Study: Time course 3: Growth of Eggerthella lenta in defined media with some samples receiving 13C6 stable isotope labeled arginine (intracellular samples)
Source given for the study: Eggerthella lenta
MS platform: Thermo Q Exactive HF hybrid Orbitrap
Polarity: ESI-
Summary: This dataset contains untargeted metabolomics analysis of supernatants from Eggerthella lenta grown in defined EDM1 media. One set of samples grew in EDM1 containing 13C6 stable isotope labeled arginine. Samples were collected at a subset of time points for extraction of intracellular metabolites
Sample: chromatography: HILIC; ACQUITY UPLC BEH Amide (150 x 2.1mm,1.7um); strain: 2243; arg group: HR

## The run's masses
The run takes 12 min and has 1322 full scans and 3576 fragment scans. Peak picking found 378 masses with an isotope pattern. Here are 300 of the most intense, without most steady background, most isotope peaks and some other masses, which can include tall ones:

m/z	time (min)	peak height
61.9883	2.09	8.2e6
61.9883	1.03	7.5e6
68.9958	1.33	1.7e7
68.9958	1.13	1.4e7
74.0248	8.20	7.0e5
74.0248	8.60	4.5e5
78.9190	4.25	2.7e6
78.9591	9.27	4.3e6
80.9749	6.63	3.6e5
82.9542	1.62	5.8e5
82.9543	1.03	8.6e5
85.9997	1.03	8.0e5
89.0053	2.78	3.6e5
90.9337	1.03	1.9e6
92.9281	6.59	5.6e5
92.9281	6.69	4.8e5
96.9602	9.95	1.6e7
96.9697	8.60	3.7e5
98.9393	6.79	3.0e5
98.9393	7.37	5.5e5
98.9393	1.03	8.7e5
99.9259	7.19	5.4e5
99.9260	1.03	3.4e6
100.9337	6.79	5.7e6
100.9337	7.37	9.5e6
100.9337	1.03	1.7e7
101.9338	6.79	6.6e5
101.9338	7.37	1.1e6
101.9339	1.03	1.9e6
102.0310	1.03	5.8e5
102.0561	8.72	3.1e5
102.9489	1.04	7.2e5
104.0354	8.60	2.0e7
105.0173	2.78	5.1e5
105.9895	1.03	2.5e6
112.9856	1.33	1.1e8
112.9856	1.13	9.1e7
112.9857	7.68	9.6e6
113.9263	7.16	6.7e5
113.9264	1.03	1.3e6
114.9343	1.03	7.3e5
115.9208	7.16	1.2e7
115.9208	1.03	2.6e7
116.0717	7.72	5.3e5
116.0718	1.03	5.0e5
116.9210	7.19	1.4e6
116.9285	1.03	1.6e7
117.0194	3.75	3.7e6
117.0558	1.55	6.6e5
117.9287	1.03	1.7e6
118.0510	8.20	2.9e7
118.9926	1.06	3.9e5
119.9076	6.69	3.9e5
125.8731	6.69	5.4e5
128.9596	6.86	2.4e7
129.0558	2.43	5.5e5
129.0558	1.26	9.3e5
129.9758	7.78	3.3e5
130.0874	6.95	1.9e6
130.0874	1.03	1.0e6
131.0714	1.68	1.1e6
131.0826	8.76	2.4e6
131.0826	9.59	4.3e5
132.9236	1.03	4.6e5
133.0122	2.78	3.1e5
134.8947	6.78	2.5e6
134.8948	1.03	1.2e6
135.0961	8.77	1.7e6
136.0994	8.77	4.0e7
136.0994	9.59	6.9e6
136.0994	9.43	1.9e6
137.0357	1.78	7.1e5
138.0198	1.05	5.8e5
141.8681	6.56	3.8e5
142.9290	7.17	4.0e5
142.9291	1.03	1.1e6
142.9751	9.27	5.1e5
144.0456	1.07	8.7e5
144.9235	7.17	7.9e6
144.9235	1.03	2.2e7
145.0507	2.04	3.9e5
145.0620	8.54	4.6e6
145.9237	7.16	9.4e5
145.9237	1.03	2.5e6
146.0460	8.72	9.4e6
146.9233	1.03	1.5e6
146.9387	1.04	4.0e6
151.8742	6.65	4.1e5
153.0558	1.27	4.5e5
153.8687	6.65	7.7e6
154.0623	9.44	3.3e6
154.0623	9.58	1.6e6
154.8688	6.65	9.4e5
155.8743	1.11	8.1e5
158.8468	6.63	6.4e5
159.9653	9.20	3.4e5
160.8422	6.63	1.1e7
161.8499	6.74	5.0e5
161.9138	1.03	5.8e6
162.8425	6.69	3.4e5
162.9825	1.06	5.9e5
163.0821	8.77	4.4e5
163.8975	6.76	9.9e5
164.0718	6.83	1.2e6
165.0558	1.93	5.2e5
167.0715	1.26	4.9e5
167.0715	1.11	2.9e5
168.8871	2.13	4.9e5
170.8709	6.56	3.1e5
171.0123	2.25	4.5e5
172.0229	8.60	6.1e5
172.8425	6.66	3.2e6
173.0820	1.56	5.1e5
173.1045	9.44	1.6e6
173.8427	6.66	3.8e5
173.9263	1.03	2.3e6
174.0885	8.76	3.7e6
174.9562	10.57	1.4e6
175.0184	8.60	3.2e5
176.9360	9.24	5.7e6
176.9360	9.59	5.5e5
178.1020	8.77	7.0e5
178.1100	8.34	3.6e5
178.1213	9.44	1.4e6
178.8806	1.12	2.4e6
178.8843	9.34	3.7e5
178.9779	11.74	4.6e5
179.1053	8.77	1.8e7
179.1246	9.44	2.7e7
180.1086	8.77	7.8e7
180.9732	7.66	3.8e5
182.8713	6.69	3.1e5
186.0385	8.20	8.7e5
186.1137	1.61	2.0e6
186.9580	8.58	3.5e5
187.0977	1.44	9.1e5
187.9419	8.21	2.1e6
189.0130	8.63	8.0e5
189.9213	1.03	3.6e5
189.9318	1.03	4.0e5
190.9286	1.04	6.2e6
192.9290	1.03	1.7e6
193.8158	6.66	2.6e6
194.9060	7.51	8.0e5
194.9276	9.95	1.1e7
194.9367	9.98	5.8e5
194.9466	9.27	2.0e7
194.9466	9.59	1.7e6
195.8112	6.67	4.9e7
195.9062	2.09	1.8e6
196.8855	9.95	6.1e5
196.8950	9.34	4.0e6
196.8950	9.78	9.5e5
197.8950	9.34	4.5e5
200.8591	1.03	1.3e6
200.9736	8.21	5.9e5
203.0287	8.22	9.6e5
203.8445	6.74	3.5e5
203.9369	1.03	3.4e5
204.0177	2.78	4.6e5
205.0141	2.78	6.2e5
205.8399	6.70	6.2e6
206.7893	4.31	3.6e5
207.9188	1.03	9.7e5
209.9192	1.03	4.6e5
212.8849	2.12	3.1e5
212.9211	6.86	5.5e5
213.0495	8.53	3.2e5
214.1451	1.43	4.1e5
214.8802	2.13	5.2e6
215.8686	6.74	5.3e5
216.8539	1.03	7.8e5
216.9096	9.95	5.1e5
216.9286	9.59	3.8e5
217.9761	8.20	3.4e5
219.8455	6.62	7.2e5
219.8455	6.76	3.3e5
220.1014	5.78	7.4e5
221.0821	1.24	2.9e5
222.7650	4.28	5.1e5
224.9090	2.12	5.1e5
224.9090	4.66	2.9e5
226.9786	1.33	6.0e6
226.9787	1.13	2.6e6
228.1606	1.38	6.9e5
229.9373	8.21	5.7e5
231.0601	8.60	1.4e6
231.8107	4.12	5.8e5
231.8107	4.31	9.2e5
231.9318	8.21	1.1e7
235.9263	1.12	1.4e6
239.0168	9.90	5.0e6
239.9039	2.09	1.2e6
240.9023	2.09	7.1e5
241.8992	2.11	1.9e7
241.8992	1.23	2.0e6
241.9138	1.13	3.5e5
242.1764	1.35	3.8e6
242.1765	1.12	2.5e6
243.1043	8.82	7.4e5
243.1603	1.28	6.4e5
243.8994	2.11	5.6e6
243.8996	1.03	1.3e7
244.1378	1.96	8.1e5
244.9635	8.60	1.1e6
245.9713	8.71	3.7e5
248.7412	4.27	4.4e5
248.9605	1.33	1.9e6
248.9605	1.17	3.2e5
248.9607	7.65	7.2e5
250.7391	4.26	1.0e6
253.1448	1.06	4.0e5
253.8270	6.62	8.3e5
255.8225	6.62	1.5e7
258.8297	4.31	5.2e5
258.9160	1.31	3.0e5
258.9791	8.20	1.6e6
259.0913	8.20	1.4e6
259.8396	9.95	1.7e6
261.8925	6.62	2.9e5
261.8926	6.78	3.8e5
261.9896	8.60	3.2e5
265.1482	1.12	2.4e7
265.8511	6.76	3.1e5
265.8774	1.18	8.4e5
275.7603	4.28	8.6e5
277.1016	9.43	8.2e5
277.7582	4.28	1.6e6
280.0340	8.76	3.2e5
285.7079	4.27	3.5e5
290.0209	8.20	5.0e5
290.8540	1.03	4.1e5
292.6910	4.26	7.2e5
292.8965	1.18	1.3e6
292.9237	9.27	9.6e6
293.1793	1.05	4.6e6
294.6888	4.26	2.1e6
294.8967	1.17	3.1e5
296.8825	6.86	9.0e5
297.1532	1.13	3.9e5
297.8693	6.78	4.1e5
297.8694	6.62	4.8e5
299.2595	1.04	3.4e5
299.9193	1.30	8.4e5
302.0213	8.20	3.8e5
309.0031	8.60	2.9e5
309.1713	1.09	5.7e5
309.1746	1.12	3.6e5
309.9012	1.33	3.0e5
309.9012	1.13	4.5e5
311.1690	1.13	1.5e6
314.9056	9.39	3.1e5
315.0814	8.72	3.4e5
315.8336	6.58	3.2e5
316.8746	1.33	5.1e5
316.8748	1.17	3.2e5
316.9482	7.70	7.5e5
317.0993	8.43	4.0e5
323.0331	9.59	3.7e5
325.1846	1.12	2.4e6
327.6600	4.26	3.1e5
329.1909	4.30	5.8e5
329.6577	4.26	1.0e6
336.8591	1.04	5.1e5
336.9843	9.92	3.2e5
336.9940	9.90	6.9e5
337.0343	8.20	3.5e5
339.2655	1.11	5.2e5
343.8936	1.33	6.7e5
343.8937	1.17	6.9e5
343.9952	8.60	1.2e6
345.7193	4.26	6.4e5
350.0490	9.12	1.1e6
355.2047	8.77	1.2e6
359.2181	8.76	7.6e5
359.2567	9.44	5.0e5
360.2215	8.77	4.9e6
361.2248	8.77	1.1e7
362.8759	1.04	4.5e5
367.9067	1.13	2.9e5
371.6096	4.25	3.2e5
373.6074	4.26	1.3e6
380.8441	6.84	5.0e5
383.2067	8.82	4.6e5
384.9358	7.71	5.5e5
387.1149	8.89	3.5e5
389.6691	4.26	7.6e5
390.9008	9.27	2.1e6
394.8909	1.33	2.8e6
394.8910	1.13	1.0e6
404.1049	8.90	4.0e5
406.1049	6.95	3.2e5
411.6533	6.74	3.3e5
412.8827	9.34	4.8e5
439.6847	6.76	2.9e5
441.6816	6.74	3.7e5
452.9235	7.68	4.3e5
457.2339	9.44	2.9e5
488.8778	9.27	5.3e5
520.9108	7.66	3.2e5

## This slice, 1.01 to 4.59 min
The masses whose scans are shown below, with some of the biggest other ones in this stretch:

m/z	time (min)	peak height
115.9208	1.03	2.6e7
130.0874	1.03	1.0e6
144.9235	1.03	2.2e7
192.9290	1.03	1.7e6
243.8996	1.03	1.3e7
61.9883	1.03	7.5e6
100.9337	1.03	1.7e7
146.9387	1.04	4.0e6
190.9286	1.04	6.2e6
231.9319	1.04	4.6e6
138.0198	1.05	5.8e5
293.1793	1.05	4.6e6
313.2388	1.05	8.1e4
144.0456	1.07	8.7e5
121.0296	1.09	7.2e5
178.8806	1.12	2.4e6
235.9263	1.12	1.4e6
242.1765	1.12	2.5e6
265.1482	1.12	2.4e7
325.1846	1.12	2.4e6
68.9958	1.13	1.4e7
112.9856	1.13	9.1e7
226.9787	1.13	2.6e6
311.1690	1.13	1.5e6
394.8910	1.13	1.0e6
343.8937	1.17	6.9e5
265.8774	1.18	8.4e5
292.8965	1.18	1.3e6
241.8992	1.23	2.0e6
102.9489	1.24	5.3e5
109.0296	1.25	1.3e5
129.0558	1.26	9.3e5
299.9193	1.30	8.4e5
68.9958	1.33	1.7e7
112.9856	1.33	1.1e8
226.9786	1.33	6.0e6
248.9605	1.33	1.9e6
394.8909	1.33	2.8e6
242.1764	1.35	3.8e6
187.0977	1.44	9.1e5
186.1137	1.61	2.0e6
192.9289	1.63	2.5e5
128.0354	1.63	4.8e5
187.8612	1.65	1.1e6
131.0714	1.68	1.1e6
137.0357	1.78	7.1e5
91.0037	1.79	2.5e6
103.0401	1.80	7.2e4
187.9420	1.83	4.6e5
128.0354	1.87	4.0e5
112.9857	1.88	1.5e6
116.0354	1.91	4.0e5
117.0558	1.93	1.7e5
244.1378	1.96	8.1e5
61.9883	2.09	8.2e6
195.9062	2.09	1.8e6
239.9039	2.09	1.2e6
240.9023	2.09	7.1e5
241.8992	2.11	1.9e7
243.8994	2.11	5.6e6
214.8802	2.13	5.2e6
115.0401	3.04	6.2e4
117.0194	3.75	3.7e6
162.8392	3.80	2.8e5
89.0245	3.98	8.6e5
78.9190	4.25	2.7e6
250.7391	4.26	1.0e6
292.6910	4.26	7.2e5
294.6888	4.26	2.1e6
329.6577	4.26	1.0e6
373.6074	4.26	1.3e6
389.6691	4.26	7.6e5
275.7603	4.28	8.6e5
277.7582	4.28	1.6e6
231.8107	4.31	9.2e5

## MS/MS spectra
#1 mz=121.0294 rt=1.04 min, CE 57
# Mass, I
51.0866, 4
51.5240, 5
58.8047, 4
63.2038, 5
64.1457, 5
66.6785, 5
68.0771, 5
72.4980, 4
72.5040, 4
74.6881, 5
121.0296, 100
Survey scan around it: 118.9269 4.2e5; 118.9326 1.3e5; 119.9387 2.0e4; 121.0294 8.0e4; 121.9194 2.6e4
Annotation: Composition C7H5O2-; not identified further. This scan alone may not settle the call.

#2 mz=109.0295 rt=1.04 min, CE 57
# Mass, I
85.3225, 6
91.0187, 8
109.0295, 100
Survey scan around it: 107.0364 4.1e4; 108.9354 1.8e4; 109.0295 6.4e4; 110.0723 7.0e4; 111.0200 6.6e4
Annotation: Ion C6H5O2-, likely [M-H]- of C6H6O2; structure open. This scan alone may not settle the call. (p = 0.80).
Ranked candidates for C6H6O2 [M-H]-:
Catechol, Oc1ccccc1O (0.33)
not listed (0.67)

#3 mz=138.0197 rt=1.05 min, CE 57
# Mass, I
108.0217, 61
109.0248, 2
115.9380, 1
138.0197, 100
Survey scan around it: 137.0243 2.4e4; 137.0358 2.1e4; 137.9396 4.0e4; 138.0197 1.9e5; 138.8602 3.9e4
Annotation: Ion C6H4NO3-, likely [M-H]- of C6H5NO3; structure open.

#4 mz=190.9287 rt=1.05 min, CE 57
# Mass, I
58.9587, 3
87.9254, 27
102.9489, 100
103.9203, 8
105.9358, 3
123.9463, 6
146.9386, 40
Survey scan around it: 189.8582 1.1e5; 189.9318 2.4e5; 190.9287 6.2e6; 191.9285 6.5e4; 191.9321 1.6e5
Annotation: Reads as inorganic or metal-containing ion. (p = 0.80)

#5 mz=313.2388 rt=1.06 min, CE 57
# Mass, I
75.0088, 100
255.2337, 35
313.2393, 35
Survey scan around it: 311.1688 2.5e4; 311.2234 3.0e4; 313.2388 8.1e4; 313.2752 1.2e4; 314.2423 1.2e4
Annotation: Ion C18H33O4-, likely [M-H]- of C18H34O4; structure open. (p = 0.79).
Ranked candidates for C18H34O4 [M-H]-:
2-hexadecanoyloxyacetic acid, CCCCCCCCCCCCCCCC(=O)OCC(=O)O (0.47)
not listed (0.53)
Peaks:
313.2393 = C18H33O4- precursor
255.2337 = C16H31O2-
75.0088 = C2H3O3-

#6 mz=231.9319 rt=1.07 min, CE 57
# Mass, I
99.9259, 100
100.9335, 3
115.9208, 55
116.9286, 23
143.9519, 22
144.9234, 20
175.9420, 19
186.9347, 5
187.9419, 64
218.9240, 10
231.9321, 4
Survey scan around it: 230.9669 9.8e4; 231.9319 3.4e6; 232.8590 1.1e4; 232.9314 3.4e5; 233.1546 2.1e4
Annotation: Reads as inorganic or metal-containing ion. (p = 0.80)

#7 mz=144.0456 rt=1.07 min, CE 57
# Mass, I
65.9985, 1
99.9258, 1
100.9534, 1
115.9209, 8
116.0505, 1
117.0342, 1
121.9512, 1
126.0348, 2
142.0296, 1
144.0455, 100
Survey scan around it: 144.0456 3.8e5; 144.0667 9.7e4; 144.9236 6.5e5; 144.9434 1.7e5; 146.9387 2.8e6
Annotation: Ion C9H6NO-, likely [M-H]- of C9H7NO; structure open.

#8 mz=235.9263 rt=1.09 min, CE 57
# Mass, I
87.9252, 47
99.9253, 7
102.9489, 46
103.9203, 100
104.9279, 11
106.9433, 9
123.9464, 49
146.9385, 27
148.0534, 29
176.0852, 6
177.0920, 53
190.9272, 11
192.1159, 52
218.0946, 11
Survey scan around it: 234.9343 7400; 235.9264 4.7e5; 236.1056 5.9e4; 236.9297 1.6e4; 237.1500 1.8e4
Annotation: Reads as inorganic or metal-containing ion. (p = 0.80)

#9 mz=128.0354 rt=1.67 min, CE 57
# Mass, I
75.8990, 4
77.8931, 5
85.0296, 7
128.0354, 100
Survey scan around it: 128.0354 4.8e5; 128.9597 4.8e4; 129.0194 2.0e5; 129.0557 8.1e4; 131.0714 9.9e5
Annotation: Composition C5H6NO3-; not identified further.

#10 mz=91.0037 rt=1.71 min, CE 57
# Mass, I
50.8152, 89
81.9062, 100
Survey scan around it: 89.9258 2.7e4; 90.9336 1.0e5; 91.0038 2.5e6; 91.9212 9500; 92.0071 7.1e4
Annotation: Ion formula probably C2H3O4-. This scan alone may not settle the call.

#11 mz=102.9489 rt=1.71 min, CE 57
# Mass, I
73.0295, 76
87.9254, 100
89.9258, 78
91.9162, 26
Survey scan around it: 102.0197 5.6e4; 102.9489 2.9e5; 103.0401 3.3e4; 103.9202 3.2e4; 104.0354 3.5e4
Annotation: Reads as inorganic or metal-containing ion. This scan alone may not settle the call. (p = 0.78)

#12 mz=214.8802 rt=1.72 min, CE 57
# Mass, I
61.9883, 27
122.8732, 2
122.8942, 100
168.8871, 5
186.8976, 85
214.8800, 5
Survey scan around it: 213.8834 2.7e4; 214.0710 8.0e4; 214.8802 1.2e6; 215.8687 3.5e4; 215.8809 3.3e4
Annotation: Reads as inorganic or metal-containing ion. (p = 0.80)

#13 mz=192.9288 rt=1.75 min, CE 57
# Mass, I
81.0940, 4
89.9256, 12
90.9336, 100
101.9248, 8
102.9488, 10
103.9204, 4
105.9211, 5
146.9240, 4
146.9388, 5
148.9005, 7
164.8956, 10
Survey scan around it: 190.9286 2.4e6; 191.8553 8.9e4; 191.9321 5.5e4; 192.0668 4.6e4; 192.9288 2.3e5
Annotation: Reads as inorganic or metal-containing ion. (p = 0.80)

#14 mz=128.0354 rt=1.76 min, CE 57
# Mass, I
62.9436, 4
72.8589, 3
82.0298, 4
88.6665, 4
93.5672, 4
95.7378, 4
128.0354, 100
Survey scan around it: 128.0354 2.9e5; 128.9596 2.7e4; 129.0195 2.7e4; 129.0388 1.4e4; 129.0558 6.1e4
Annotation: Composition C5H6NO3-; not identified further. This scan alone may not settle the call.

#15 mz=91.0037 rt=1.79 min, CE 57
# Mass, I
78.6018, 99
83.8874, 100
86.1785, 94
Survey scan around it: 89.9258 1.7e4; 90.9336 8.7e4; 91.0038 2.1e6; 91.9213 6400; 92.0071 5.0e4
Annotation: Ion formula probably C2H3O4-. This scan alone may not settle the call.

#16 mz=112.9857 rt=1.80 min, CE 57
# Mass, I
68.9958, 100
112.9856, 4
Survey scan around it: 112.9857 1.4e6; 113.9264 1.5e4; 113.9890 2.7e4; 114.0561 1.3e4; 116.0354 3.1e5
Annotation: [M-H]- of C2HF3O2, probably Trifluoroacetic acid, O=C(O)C(F)(F)F. (p = 0.72). Likely class: Carboxylic acids and derivatives. This scan alone may not settle the call.
Ranked candidates for C2HF3O2 [M-H]-:
Trifluoroacetic acid, O=C(O)C(F)(F)F (0.72)
not listed (0.28)
Peaks:
112.9856 = C2F3O2- precursor
68.9958 = CF3-

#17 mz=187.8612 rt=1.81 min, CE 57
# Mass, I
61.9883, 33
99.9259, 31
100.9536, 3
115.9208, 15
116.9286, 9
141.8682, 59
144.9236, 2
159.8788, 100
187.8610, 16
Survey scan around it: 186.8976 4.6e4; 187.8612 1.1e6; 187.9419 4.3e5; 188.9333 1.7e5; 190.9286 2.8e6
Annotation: Reads as inorganic or metal-containing ion. (p = 0.80)

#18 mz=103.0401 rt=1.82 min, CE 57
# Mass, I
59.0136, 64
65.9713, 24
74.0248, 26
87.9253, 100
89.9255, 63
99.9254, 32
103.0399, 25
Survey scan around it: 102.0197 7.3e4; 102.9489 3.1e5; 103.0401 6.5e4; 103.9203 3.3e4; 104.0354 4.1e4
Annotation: Ion C4H7O3-, likely [M-H]- of C4H8O3; structure open. Much of the strong signal is not assigned to this ion. The spectrum may be mixed.

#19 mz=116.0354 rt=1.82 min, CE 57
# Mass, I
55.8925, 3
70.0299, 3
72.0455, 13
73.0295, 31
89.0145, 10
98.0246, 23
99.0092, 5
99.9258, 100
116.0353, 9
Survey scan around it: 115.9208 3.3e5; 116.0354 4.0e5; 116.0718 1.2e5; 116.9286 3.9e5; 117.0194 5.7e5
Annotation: Composition C4H6NO3-; not identified further. Much of the strong signal is not assigned to this ion. The spectrum may be mixed.

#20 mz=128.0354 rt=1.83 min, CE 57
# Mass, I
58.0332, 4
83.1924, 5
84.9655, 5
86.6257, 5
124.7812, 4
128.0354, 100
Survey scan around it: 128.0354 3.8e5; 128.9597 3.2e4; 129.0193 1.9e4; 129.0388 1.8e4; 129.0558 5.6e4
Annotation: Composition C5H6NO3-; not identified further. This scan alone may not settle the call.

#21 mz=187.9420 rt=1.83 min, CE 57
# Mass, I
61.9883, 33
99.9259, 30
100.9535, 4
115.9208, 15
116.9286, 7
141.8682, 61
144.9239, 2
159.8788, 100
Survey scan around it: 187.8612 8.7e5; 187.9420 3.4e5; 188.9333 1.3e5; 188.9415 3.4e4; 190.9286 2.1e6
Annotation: Reads as inorganic or metal-containing ion. (p = 0.80) The spectrum may be mixed.

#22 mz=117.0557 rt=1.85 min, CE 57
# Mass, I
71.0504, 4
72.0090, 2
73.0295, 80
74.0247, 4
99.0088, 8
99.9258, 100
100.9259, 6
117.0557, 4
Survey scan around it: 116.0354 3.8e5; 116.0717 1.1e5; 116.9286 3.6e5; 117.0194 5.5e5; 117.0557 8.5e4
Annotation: Ion formula probably C5H9O3-. This spectrum alone may not be enough to confirm it. The spectrum may be mixed.

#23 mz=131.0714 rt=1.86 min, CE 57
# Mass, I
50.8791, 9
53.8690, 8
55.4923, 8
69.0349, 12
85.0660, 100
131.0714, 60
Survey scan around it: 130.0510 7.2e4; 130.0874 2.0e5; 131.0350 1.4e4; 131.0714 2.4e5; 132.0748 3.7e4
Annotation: Composition C6H11O3-; not identified further. (p = 1.00). Likely class: Fatty Acyls.
Peaks:
131.0714 = C6H11O3- precursor
85.0660 = C5H9O-
69.0349 = C4H5O-

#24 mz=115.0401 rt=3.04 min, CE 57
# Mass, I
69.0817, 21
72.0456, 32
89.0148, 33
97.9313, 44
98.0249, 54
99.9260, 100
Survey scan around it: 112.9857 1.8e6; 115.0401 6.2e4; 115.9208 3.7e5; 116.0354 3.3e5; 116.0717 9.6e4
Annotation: Ion formula probably C5H7O3-. This scan alone may not settle the call. Much of the strong signal is not assigned to this ion.

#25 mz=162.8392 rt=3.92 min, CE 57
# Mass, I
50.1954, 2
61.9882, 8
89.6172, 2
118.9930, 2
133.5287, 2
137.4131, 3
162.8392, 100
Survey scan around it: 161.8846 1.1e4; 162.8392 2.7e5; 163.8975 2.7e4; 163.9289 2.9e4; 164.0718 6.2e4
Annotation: Reads as inorganic or metal-containing ion. This scan alone may not settle the call. (p = 0.78)

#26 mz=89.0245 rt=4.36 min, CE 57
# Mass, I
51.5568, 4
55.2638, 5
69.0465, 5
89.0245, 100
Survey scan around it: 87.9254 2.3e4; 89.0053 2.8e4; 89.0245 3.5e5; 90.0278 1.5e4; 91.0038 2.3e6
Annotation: Composition C3H5O3-; not identified further. This scan alone may not settle the call.

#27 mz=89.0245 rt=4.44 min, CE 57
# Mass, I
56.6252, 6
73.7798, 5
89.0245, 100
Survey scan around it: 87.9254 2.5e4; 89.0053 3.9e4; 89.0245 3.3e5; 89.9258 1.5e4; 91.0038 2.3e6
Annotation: Composition C3H5O3-; not identified further. This scan alone may not settle the call.

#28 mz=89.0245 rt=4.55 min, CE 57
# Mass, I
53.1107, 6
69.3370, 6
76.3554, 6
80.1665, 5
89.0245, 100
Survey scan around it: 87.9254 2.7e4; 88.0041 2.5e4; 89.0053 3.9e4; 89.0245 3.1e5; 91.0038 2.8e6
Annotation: Composition C3H5O3-; not identified further. This scan alone may not settle the call.

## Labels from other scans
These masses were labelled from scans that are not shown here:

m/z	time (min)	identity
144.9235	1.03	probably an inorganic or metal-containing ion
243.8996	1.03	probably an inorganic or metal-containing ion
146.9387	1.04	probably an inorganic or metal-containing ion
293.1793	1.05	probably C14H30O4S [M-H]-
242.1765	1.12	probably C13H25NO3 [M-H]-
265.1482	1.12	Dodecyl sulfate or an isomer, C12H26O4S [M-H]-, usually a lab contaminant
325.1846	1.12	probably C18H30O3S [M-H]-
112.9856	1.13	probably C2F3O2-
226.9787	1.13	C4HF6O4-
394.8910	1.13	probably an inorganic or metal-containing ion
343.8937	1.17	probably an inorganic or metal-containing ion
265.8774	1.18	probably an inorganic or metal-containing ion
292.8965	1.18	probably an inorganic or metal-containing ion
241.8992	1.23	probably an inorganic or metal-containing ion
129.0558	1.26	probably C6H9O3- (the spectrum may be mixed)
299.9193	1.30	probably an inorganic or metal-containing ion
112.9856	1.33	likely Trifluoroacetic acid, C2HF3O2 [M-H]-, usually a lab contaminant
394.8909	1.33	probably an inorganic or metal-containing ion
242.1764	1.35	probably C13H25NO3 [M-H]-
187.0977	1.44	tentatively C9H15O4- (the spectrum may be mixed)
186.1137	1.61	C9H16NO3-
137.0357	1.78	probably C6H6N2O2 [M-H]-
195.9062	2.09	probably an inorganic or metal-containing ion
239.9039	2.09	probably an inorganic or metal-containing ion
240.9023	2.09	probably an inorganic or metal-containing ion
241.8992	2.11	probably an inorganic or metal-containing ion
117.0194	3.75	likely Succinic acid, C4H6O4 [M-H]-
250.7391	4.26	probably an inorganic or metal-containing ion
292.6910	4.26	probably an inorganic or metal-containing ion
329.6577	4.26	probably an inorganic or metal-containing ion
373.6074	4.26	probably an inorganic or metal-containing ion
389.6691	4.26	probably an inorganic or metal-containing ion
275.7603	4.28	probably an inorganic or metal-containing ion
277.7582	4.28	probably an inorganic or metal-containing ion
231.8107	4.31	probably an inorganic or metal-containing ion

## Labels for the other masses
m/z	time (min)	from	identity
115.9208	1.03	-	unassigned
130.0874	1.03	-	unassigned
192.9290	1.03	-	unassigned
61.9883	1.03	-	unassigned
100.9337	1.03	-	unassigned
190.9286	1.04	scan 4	probably an inorganic or metal-containing ion
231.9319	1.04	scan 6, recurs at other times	probably an inorganic or metal-containing ion (perhaps background, or a peak's tail)
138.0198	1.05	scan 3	probably C6H5NO3 [M-H]-
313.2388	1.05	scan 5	probably C18H34O4 [M-H]-
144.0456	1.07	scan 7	probably C9H7NO [M-H]-
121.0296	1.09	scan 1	probably C7H5O2-
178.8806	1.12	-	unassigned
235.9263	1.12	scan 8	probably an inorganic or metal-containing ion
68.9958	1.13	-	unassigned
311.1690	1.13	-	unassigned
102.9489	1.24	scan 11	probably an inorganic or metal-containing ion
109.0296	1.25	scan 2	probably C6H6O2 [M-H]-
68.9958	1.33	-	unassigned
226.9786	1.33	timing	probably [2M-H]- of the molecule that gives 112.9856 (likely Trifluoroacetic acid), usually a lab contaminant
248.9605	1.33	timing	probably [2M+Na-2H]- of the molecule that gives 112.9856 (likely Trifluoroacetic acid), usually a lab contaminant
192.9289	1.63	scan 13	probably an inorganic or metal-containing ion
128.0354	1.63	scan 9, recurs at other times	probably C5H6NO3- (perhaps background, or a peak's tail)
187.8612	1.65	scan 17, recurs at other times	probably an inorganic or metal-containing ion (perhaps background, or a peak's tail)
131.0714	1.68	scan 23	C6H11O3-
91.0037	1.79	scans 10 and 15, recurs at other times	tentatively C2H3O4- (perhaps background, or a peak's tail)
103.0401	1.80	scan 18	probably C4H8O3 [M-H]- (the spectrum may be mixed)
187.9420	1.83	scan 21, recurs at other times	probably an inorganic or metal-containing ion (perhaps background, or a peak's tail)
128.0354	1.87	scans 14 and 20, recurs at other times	probably C5H6NO3- (perhaps background, or a peak's tail)
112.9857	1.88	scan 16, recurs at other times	likely Trifluoroacetic acid, C2HF3O2 [M-H]-, usually a lab contaminant (perhaps background, or a peak's tail)
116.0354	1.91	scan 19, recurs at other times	probably C4H6NO3- (the spectrum may be mixed) (perhaps background, or a peak's tail)
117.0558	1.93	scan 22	tentatively C5H9O3- (the spectrum may be mixed)
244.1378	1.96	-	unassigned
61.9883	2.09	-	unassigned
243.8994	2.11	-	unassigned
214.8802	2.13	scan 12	probably an inorganic or metal-containing ion
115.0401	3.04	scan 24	tentatively C5H7O3- (the spectrum may be mixed)
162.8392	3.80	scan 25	probably an inorganic or metal-containing ion
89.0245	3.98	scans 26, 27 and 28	probably C3H5O3-
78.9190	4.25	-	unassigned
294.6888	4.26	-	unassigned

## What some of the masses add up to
- At 1.33 min, 3 masses probably come from one molecule, likely Trifluoroacetic acid (C2HF3O2), usually a lab contaminant: 112.9856 [M-H]-, 226.9786 [2M-H]- and 248.9605 [2M+Na-2H]-.